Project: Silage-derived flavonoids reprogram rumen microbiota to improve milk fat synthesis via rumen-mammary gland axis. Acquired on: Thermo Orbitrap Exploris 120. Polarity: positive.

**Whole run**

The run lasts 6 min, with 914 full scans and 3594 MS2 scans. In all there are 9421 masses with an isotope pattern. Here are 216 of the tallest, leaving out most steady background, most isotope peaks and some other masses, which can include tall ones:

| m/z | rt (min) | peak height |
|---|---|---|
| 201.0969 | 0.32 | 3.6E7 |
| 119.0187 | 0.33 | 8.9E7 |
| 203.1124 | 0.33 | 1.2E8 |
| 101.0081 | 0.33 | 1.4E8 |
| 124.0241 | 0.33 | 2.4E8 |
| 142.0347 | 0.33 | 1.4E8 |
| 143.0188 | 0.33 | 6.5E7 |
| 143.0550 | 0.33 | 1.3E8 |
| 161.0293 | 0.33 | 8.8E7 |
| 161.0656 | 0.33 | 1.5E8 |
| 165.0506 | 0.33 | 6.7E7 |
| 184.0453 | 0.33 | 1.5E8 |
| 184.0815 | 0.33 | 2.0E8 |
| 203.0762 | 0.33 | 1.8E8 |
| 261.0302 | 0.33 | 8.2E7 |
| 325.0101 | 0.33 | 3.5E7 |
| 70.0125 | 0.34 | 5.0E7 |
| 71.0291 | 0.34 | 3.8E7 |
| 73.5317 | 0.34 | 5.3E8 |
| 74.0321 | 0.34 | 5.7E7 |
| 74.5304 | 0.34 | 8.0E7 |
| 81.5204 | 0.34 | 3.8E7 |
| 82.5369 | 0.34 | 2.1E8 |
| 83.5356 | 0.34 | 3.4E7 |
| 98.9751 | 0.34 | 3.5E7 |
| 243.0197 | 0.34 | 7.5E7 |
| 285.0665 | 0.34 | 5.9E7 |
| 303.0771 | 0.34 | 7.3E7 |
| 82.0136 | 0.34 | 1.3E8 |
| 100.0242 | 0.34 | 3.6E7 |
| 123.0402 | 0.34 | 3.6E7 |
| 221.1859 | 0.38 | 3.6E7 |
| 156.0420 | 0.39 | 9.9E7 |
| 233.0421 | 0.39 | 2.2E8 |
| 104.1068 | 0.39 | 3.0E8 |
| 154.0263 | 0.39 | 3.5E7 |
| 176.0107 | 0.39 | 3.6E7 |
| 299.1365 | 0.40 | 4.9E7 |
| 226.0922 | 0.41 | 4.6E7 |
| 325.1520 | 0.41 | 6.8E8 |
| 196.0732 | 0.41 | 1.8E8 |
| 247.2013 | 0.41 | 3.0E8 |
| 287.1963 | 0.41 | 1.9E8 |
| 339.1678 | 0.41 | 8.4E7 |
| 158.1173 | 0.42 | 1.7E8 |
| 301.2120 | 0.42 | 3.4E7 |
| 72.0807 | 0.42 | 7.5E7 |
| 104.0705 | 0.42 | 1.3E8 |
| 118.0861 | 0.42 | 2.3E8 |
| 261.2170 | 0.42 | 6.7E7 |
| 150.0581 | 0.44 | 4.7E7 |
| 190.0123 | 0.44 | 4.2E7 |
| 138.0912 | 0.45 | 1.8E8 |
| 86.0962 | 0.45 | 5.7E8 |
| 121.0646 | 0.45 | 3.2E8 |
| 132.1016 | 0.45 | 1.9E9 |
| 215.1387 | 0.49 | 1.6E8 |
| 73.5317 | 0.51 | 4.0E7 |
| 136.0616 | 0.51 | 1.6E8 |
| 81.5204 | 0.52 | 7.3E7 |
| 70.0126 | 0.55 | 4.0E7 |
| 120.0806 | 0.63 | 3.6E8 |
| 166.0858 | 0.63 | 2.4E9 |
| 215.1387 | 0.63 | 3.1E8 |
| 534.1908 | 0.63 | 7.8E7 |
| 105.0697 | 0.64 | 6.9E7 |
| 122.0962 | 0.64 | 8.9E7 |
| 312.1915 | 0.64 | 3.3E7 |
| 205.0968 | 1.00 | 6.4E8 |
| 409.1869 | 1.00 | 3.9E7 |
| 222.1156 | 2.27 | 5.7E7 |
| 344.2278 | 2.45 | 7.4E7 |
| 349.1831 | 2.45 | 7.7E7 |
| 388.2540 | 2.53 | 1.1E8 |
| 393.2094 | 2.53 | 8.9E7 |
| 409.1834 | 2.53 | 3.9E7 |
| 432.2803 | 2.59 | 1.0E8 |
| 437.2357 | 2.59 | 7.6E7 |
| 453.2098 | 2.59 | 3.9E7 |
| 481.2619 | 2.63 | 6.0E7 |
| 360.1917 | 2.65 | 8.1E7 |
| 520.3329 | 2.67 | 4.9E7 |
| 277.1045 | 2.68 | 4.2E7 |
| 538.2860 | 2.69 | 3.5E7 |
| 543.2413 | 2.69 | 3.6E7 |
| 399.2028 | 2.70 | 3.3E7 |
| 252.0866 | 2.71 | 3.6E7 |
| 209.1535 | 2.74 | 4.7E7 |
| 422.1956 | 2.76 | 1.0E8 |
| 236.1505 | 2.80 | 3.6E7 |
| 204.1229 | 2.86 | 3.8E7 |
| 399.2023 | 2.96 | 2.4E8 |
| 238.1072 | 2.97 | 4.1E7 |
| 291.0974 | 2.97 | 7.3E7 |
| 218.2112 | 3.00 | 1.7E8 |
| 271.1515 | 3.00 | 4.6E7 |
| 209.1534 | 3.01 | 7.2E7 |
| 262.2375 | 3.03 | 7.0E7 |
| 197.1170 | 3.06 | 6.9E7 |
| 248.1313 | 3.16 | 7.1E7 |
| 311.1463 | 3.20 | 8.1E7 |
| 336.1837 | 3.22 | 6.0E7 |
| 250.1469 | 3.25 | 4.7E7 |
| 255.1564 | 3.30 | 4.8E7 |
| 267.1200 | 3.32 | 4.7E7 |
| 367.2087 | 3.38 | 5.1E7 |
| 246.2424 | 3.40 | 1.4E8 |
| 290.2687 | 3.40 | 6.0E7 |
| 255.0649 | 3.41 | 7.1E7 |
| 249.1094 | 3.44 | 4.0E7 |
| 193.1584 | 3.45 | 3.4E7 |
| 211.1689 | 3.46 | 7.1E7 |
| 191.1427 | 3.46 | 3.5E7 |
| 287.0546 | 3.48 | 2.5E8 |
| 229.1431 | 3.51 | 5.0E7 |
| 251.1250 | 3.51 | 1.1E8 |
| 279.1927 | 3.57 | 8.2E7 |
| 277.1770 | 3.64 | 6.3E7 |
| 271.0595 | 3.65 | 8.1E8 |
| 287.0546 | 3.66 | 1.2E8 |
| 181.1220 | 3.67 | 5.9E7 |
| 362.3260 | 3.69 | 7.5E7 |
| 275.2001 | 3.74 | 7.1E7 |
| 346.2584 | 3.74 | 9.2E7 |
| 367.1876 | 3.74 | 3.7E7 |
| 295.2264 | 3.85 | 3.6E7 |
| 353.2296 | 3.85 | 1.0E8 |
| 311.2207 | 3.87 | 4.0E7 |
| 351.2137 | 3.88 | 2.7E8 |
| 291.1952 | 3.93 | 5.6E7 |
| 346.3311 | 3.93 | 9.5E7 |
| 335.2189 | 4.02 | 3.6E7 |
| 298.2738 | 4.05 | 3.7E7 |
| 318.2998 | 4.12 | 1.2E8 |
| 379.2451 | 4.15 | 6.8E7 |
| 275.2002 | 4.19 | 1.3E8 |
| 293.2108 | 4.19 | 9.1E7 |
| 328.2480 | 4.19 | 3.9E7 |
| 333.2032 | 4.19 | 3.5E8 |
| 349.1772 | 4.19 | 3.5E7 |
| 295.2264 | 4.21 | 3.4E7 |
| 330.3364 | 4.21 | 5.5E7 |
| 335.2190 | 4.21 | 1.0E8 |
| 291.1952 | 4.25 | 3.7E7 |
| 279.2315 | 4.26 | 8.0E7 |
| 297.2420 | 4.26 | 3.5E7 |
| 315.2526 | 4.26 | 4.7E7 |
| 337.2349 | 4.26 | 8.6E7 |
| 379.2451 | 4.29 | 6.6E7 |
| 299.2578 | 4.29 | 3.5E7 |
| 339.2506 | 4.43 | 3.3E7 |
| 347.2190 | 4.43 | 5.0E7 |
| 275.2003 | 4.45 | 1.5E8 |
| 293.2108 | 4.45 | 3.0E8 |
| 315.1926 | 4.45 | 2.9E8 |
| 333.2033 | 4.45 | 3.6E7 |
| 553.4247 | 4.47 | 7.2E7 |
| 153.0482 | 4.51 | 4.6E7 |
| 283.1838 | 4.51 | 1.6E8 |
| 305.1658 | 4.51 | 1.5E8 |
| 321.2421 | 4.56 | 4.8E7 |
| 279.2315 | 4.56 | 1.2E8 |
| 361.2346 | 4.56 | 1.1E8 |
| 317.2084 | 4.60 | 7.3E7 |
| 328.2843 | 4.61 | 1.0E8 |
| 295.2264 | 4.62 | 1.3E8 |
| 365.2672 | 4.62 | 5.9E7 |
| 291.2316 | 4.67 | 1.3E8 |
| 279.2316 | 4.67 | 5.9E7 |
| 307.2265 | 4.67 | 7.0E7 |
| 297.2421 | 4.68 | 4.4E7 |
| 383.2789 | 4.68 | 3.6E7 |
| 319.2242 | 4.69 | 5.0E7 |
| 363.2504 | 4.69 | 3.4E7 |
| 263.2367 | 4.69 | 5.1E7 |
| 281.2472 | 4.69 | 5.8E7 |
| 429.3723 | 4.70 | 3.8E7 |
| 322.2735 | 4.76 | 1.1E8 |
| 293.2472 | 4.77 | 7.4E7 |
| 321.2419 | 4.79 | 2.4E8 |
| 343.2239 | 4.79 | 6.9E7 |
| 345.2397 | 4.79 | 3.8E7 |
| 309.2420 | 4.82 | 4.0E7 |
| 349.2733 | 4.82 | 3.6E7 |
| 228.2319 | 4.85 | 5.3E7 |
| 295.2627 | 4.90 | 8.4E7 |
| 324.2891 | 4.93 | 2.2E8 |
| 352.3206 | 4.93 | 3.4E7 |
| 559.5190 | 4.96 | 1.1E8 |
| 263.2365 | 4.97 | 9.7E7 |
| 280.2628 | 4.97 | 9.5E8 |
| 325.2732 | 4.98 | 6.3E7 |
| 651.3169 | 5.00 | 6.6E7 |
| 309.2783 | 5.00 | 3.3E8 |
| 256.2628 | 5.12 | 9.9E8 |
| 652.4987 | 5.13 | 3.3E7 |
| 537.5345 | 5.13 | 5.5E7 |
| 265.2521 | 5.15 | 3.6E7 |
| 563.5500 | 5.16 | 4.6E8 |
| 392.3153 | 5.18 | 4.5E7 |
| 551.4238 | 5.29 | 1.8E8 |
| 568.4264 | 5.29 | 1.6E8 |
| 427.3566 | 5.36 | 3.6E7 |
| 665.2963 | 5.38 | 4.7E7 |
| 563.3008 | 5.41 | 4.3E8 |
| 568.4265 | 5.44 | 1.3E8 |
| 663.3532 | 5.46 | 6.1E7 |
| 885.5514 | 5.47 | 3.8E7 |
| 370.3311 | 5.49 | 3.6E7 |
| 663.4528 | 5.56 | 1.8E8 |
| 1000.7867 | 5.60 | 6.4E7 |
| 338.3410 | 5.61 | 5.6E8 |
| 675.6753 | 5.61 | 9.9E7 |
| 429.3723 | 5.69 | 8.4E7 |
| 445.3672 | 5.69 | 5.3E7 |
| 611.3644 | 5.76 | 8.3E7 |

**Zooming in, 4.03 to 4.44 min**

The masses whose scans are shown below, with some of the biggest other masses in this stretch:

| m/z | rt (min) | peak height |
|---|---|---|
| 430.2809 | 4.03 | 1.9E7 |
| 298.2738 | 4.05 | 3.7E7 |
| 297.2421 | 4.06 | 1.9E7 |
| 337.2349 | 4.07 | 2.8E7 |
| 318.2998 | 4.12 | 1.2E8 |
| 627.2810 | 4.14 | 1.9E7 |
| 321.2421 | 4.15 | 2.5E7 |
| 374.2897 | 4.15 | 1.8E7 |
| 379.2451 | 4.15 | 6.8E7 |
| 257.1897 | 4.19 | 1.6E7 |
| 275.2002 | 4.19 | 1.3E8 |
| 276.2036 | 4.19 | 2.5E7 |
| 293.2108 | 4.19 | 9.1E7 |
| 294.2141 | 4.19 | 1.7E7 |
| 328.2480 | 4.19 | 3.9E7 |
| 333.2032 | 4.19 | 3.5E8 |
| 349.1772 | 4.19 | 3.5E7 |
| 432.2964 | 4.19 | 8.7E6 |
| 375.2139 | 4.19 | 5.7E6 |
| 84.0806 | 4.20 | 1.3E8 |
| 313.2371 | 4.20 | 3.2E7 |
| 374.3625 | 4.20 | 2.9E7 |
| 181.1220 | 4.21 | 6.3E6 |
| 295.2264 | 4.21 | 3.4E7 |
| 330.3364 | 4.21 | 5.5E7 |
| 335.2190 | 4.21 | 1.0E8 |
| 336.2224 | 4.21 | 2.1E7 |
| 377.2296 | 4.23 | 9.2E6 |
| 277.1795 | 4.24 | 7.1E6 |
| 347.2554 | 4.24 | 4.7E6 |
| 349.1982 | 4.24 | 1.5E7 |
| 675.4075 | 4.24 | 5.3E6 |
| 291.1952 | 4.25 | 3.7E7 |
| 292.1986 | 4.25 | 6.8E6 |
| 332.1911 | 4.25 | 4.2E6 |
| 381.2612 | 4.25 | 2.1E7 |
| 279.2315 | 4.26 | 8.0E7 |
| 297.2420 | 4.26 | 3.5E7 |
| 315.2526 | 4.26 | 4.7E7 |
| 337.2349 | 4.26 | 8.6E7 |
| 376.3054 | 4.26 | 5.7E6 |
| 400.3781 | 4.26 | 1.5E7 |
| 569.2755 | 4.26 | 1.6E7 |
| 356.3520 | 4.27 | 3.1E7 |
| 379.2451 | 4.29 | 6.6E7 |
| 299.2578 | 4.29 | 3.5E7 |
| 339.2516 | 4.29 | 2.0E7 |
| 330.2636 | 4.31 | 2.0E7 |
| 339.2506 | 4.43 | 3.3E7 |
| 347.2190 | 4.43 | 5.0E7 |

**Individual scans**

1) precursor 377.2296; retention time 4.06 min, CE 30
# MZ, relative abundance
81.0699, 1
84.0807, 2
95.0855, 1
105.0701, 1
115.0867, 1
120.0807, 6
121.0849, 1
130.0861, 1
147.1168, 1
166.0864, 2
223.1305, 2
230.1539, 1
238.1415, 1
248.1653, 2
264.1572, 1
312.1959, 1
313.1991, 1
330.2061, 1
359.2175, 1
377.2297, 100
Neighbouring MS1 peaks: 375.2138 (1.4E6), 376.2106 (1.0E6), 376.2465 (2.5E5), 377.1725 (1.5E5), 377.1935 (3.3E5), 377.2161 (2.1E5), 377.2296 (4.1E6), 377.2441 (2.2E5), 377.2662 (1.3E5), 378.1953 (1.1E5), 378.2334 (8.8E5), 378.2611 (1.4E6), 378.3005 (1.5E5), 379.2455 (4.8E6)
Fragments with one fitting formula: 166.0864 C9H12NO2+, 147.1168 C11H15+, 130.0861 C6H12NO2+, 120.0807 C8H10N+, 115.0867 C5H11N2O+, 105.0701 C8H9+, 95.0855 C7H11+, 84.0807 C5H10N+, 81.0699 C6H9+. Possible markers: 120.0807 (phenylalanine immonium), 84.0807 (lysine or pipecolate immonium).

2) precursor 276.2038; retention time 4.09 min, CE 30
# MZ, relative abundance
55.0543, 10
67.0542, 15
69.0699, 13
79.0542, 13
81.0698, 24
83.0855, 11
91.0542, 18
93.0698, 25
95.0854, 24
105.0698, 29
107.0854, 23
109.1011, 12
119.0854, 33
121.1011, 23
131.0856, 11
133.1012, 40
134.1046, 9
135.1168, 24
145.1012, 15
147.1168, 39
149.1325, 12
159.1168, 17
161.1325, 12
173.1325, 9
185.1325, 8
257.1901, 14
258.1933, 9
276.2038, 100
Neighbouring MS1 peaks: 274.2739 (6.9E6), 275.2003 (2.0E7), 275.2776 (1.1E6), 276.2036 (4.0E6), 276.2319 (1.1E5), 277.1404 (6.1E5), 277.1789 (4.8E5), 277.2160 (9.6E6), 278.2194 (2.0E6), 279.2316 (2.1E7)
Composition C18H27O2+; not identified further. The selected precursor is its M+1 isotope peak.

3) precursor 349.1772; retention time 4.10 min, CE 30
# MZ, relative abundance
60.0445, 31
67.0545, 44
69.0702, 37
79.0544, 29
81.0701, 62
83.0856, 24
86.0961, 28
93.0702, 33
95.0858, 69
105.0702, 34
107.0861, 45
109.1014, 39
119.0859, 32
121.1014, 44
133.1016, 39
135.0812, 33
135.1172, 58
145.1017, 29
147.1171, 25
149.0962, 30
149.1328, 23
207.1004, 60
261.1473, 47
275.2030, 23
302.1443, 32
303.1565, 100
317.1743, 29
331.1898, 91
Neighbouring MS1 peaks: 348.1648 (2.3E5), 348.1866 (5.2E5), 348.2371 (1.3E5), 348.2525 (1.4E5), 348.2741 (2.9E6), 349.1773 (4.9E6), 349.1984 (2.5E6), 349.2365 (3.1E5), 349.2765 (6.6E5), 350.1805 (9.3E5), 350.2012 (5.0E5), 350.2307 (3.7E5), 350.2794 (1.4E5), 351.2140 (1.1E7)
Fragments with one fitting formula: 149.1328 C11H17+, 149.0962 C10H13O+, 147.1171 C11H15+, 135.1172 C10H15+, 133.1016 C10H13+, 121.1014 C9H13+, 119.0859 C9H11+, 109.1014 C8H13+, 105.0702 C8H9+, 95.0858 C7H11+, 93.0702 C7H9+, 86.0961 C5H12N+, 83.0856 C6H11+, 81.0701 C6H9+, 79.0544 C6H7+, 69.0702 C5H9+, 67.0545 C5H7+, 60.0445 C2H6NO+. Possible markers: 86.0961 (leucine or isoleucine immonium).

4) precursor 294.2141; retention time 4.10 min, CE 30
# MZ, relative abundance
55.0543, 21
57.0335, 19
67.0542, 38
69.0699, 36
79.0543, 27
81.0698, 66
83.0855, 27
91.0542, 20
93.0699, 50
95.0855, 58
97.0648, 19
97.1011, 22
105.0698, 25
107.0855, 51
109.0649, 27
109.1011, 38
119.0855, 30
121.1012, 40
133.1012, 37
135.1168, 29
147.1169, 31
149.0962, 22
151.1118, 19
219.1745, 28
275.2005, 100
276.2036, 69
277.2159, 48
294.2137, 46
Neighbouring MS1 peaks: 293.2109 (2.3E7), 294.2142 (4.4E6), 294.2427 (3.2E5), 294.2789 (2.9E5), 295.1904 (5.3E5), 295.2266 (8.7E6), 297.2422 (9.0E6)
Composition C18H29O3+; not identified further. The selected precursor is its M+1 isotope peak.

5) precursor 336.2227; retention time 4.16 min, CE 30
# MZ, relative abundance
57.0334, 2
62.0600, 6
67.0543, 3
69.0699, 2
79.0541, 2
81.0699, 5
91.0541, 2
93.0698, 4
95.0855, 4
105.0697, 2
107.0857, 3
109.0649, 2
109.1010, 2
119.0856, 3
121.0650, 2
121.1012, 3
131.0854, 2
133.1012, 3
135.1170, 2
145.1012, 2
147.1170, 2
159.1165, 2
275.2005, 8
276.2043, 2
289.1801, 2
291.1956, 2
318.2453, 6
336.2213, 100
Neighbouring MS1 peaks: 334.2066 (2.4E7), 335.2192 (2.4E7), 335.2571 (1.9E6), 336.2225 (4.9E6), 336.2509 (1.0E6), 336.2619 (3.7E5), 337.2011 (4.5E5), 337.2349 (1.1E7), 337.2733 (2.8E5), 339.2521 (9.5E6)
Ion formula probably C18H32NaO4+. The selected precursor is its M+1 isotope peak.

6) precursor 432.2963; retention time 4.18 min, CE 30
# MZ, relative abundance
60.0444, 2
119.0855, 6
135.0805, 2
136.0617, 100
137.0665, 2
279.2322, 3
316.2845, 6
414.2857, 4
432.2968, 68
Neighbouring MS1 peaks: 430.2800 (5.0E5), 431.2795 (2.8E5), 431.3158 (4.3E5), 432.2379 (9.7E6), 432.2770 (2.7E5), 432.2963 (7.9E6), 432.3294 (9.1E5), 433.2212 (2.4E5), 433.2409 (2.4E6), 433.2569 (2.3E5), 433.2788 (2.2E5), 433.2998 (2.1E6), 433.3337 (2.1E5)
Likely formula C23H37N5O3 ([M+H]+, ion C23H38N5O3+). The spectrum may be mixed.
Structure candidates for C23H37N5O3 [M+H]+, most likely first:
O=C(O)CCCCCCCCCCCCCCCCC(=O)Nc1ncnc2nc[nH]c12 (in silico) (0.14)
10-(6-aminopurin-9-yl)-8-oxooctadecanoic acid, CCCCCCCCC(CC(=O)CCCCCCC(=O)O)n1cnc2c(N)ncnc21 (0.11)
9-(6-aminopurin-9-yl)-8-oxooctadecanoic acid, CCCCCCCCCC(C(=O)CCCCCCC(=O)O)n1cnc2c(N)ncnc21 (0.07)
something else (0.68)
Fragment ions:
119.0855 C9H11+
136.0617 C5H6N5+
414.2857 C23H36N5O2+ loss of H2O
432.2968 precursor

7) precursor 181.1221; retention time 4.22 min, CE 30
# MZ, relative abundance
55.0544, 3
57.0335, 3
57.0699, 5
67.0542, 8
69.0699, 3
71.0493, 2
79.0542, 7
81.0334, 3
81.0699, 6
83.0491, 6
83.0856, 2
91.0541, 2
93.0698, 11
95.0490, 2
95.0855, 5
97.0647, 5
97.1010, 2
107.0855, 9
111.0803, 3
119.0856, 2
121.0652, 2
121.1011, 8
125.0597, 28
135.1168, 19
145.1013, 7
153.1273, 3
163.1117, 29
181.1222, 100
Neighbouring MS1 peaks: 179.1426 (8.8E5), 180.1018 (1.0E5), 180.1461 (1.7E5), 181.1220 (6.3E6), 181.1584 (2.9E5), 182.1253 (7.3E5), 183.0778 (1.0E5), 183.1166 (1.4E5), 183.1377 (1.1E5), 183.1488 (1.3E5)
Composition C11H17O2+; not identified further.
Fragment ions:
55.0544 C4H7+ loss of C7H10O2
57.0335 C3H5O+ loss of C8H12O
57.0699 C4H9+ loss of C7H8O2
67.0542 C5H7+ loss of C6H10O2
69.0699 C5H9+ loss of C6H8O2
71.0493 C4H7O+ loss of C7H10O
79.0542 C6H7+ loss of C5H10O2
81.0334 C5H5O+ loss of C6H12O
81.0699 C6H9+ loss of C5H8O2
83.0491 C5H7O+ loss of C6H10O
83.0856 C6H11+ loss of C5H6O2
91.0541 C7H7+ loss of C4H10O2
93.0698 C7H9+ loss of C4H8O2
95.0490 C6H7O+ loss of C5H10O
95.0855 C7H11+ loss of C4H6O2
97.0647 C6H9O+ loss of C5H8O
97.1010 C7H13+ loss of C4H4O2
107.0855 C8H11+ loss of C3H6O2
111.0803 C7H11O+ loss of C4H6O
119.0856 C9H11+ loss of C2H6O2
121.0652 C8H9O+ loss of C3H8O
121.1011 C9H13+ loss of C2H4O2
125.0597 C7H9O2+ loss of C4H8
135.1168 C10H15+ loss of CH2O2
145.1013 C11H13+ loss of 2 H2O
153.1273 C10H17O+ loss of CO
163.1117 C11H15O+ loss of H2O
181.1222 precursor

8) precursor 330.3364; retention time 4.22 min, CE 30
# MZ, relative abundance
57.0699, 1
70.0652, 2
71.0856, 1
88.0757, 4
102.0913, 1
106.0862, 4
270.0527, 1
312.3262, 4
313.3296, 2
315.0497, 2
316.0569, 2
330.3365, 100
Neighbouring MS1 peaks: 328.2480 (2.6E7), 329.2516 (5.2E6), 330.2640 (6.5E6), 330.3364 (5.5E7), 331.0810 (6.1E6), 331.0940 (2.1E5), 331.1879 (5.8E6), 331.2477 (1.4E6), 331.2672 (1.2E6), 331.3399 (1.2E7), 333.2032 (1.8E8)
Composition C20H44NO2+; not identified further.
Fragment ions:
57.0699 C4H9+
71.0856 C5H11+
312.3262 C20H42NO+ loss of H2O
330.3365 precursor

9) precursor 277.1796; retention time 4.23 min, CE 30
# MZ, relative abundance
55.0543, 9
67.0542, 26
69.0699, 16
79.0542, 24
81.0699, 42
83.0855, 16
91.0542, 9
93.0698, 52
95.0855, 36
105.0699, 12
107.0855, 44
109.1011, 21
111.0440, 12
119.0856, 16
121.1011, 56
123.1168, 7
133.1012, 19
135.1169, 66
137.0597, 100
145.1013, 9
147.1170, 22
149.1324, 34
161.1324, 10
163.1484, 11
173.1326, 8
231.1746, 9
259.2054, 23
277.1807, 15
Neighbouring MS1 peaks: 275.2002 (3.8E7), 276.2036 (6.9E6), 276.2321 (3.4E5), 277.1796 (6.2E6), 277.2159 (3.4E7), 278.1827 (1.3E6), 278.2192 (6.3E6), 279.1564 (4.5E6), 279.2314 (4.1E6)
Composition C17H25O3+; not identified further.
Structure candidates for C17H24O3 [M+H]+, most likely first:
shogaol, CCCCCC=CC(=O)CCc1ccc(O)c(OC)c1 (0.15)
something else (0.85)
Fragment ions:
55.0543 C4H7+
67.0542 C5H7+
69.0699 C5H9+
79.0542 C6H7+ loss of C11H18O3
81.0699 C6H9+ loss of C11H16O3
83.0855 C6H11+ loss of C11H14O3
91.0542 C7H7+ loss of C10H18O3
93.0698 C7H9+ loss of C10H16O3
95.0855 C7H11+ loss of C10H14O3
105.0699 C8H9+ loss of C9H16O3
107.0855 C8H11+ loss of C9H14O3
109.1011 C8H13+ loss of C9H12O3
111.0440 C6H7O2+ loss of C11H18O
119.0856 C9H11+ loss of C8H14O3
121.1011 C9H13+ loss of C8H12O3
123.1168 C9H15+ loss of C8H10O3
133.1012 C10H13+ loss of C7H12O3
135.1169 C10H15+ loss of C7H10O3
137.0597 C8H9O2+ loss of C9H16O
145.1013 C11H13+ loss of C6H12O3
147.1170 C11H15+ loss of C6H10O3
149.1324 C11H17+ loss of C6H8O3
161.1324 C12H17+ loss of C5H8O3
163.1484 C12H19+ loss of C5H6O3
173.1326 C13H17+ loss of C4H8O3
231.1746 C16H23O+ loss of CH2O2
277.1807 precursor

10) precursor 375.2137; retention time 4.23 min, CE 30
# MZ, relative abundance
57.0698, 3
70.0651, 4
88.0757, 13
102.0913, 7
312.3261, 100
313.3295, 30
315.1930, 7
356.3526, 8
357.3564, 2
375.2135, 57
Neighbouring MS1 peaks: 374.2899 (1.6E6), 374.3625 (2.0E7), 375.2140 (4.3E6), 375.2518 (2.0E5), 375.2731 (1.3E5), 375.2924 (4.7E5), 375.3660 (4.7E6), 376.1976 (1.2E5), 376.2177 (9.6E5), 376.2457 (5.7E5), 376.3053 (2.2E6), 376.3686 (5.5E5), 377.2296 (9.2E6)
Ion formula probably C20H32NaO5+. This scan alone may not settle the call. The spectrum may be mixed.

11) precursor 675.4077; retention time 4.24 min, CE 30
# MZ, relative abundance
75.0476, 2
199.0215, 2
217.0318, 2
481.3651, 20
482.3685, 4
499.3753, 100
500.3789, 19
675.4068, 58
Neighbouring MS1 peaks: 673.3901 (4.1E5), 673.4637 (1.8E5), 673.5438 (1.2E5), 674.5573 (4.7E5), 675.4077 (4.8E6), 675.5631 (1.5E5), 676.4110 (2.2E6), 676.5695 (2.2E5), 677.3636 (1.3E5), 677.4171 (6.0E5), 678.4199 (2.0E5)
Likely formula C36H60O10 ([M+Na]+, ion C36H60NaO10+).
Fragment ions:
481.3651 C30H50NaO3+ loss of C6H10O7
499.3753 C30H52NaO4+ loss of C6H8O6
675.4068 precursor

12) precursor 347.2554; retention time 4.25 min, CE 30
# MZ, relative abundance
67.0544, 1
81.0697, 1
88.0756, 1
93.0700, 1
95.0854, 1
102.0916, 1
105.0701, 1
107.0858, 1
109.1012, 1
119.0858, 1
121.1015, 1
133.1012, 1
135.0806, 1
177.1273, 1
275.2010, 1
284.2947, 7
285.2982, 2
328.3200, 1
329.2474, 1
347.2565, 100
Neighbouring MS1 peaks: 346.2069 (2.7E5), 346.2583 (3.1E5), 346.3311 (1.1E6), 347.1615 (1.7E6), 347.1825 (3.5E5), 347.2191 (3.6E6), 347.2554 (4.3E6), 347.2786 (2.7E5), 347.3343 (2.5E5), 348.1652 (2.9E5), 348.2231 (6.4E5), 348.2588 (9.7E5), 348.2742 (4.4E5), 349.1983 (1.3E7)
Composition C20H36NaO3+; not identified further. This ion alone may not settle the call. The spectrum may be mixed.

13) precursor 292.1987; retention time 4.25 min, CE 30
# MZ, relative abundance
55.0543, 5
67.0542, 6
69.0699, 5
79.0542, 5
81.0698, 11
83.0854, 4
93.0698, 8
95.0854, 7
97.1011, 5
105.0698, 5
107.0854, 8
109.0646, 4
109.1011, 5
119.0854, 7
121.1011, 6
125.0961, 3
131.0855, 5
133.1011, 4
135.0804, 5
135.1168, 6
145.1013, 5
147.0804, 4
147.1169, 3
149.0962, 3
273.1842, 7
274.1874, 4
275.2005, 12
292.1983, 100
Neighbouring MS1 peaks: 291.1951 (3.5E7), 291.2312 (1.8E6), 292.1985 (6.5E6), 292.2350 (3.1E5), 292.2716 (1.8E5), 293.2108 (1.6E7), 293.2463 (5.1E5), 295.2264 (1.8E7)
Ion formula probably C18H27O3+. The selected precursor is its M+1 isotope peak.

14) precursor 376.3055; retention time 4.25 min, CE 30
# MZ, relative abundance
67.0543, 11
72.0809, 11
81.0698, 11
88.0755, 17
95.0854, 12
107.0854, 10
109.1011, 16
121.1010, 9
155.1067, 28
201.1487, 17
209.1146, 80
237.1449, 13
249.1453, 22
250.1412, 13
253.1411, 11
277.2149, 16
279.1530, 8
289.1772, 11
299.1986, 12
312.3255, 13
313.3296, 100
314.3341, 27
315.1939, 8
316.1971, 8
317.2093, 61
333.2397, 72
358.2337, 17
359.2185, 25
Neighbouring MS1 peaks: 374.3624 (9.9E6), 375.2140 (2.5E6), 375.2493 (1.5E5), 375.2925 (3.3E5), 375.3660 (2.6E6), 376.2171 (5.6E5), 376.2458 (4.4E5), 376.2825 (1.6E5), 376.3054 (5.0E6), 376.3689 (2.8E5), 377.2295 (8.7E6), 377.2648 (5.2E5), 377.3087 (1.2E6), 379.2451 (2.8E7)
Composition C20H42NO5+; not identified further. This ion alone may not settle the call.

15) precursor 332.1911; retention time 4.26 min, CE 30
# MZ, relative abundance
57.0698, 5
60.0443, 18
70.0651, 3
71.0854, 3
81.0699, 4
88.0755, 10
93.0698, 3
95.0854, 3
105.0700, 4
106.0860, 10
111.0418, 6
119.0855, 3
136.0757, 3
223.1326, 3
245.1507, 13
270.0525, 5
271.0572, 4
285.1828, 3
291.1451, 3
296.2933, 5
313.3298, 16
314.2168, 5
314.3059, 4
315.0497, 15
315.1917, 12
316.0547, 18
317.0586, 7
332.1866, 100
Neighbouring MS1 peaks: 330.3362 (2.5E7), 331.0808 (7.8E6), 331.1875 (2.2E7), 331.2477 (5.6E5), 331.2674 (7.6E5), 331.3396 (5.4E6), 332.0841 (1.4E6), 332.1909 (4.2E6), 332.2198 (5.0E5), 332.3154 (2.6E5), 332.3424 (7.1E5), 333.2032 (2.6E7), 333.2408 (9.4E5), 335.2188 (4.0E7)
Fragments with one fitting formula: 119.0855 C9H11+, 106.0860 C4H12NO2+, 105.0700 C8H9+, 95.0854 C7H11+, 93.0698 C7H9+, 88.0755 C4H10NO+, 81.0699 C6H9+, 71.0854 C5H11+, 70.0651 C4H8N+, 60.0443 C2H6NO+, 57.0698 C4H9+. Possible markers: 70.0651 (proline immonium).

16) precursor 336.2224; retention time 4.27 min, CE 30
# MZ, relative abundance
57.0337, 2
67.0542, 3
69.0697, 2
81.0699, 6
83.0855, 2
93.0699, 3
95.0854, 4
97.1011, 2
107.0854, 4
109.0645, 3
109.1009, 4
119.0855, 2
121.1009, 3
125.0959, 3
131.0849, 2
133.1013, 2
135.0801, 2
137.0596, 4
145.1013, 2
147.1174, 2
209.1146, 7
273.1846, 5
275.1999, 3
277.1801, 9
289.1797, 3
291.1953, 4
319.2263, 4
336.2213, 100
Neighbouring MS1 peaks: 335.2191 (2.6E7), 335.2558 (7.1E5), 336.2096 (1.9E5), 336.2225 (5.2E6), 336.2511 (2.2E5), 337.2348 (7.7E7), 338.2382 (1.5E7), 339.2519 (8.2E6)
Fragments with one fitting formula: 135.0801 C9H11O+, 133.1013 C10H13+, 131.0849 C10H11+, 125.0959 C8H13O+, 121.1009 C9H13+, 119.0855 C9H11+, 109.1009 C8H13+, 109.0645 C7H9O+, 107.0854 C8H11+, 97.1011 C7H13+, 95.0854 C7H11+, 93.0699 C7H9+, 83.0855 C6H11+, 81.0699 C6H9+, 69.0697 C5H9+, 67.0542 C5H7+, 57.0337 C3H5O+.

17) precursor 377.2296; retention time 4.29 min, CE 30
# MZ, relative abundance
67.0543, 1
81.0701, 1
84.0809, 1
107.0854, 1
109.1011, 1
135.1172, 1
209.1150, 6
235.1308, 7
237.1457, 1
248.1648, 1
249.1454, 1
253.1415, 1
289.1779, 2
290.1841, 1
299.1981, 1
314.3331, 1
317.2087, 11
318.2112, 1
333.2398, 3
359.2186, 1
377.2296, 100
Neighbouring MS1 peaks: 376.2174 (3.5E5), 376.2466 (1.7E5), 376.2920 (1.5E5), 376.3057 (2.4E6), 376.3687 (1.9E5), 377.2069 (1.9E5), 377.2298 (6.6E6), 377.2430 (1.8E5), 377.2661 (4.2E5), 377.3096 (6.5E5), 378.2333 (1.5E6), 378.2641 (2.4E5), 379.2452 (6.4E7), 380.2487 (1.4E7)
Ion formula probably C20H34NaO5+.
Fragment ions:
67.0543 C5H7+
81.0701 C6H9+
107.0854 C8H11+
109.1011 C8H13+
135.1172 C10H15+
209.1150 C10H18NaO3+ loss of C10H16O2
235.1308 C12H20NaO3+ loss of C8H14O2
237.1457 C12H22NaO3+ loss of C8H12O2
249.1454 C13H22NaO3+ loss of C7H12O2
253.1415 C12H22NaO4+ loss of C8H12O
289.1779 C16H26NaO3+ loss of C4H8O2
299.1981 C18H28NaO2+ loss of C2H6O3
317.2087 C18H30NaO3+ loss of C2H4O2
333.2398 C19H34NaO3+ loss of CO2
359.2186 C20H32NaO4+ loss of H2O
377.2296 precursor

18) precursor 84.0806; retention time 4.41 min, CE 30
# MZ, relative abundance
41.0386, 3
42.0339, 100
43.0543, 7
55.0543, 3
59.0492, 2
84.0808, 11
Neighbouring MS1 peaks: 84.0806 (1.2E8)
Composition C5H10N+; not identified further. Class: Organonitrogen compounds.
Fragment ions:
42.0339 C2H4N+ loss of C3H6
43.0543 C3H7+ loss of C2H3N
84.0808 precursor

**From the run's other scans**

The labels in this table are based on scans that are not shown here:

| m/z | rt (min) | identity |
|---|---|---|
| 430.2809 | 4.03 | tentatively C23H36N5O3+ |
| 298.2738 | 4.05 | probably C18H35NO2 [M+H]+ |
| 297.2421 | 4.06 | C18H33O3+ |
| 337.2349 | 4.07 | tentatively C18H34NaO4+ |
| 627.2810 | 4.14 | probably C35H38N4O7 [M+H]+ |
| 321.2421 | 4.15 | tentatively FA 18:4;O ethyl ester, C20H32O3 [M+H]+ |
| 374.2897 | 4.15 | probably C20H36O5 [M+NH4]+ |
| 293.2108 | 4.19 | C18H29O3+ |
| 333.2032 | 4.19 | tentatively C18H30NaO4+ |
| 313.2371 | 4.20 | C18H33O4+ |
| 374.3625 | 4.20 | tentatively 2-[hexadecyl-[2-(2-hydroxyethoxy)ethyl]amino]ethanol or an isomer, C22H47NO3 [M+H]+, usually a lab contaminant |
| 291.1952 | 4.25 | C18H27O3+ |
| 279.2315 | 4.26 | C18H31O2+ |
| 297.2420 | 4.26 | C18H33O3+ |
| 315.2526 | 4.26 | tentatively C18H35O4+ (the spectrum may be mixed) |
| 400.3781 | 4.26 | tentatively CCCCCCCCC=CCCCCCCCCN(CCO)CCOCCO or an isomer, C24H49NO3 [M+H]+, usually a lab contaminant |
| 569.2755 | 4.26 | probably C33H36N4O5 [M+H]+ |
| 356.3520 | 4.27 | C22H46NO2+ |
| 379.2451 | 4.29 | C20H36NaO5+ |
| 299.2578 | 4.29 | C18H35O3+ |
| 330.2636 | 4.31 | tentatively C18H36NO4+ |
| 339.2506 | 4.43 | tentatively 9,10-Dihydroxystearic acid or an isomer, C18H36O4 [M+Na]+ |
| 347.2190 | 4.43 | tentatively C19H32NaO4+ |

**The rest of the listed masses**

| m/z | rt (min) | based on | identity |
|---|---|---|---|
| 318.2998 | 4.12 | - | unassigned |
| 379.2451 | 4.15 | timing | probably [M+Na]+ of the molecule that gives 374.2897 (C20H36O5) |
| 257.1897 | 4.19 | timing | probably [M+H-2H2O]+ of the molecule that gives 293.2108 (C18H28O3) |
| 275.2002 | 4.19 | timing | probably [M+H-H2O]+ of the molecule that gives 293.2108 (C18H28O3) |
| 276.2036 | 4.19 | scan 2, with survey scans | probably an isotope peak of 275.2002 |
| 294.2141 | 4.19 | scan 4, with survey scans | probably an isotope peak of 293.2108 |
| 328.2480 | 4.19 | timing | probably [M+NH4]+ of the molecule that gives 333.2032 (tentatively C18H30O4) |
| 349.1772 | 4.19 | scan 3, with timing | probably [M+K]+ of the molecule that gives 333.2032 (tentatively C18H30O4) |
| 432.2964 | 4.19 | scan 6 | probably C23H37N5O3 [M+H]+ (the spectrum may be mixed) |
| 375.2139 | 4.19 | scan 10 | tentatively C20H32NaO5+ (the spectrum may be mixed) |
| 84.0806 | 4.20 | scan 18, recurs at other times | C5H10N+ (perhaps background, or a peak's tail) |
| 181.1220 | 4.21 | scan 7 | C11H17O2+ |
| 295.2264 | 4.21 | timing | probably [M+H-H2O]+ of the molecule that gives 313.2371 (C18H32O4) |
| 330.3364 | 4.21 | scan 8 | C20H44NO2+ |
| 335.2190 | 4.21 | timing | probably [M+Na]+ of the molecule that gives 313.2371 (C18H32O4) |
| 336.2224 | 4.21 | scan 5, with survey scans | probably an isotope peak of 335.2190 |
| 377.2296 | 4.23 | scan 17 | tentatively C20H34NaO5+ |
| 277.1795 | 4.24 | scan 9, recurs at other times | C17H25O3+ (perhaps background, or a peak's tail) |
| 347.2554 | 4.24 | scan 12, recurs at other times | probably C20H36NaO3+ (the spectrum may be mixed) (perhaps background, or a peak's tail) |
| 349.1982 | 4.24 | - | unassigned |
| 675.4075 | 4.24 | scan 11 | probably C36H60O10 [M+Na]+ |
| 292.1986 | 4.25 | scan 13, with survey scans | probably an isotope peak of 291.1952 |
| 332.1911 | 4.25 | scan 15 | unassigned |
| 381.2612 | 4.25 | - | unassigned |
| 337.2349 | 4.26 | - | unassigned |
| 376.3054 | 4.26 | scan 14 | probably C20H42NO5+ |
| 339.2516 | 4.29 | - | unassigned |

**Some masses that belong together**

- At 4.15 min, 2 masses probably come from one molecule, C20H36O5: 374.2897 [M+NH4]+ and 379.2451 [M+Na]+.
- At 4.19 min, 3 masses probably come from one molecule, C18H30O4: 333.2032 [M+Na]+, 328.2480 [M+NH4]+ and 349.1772 [M+K]+.
- At 4.19 min, 3 masses probably come from one molecule, C18H28O3: 293.2108 [M+H]+, 275.2002 [M+H-H2O]+ and 257.1897 [M+H-2H2O]+.
- At 4.20 min, 3 masses probably come from one molecule, C18H32O4: 313.2371 [M+H]+, 335.2190 [M+Na]+ and 295.2264 [M+H-H2O]+.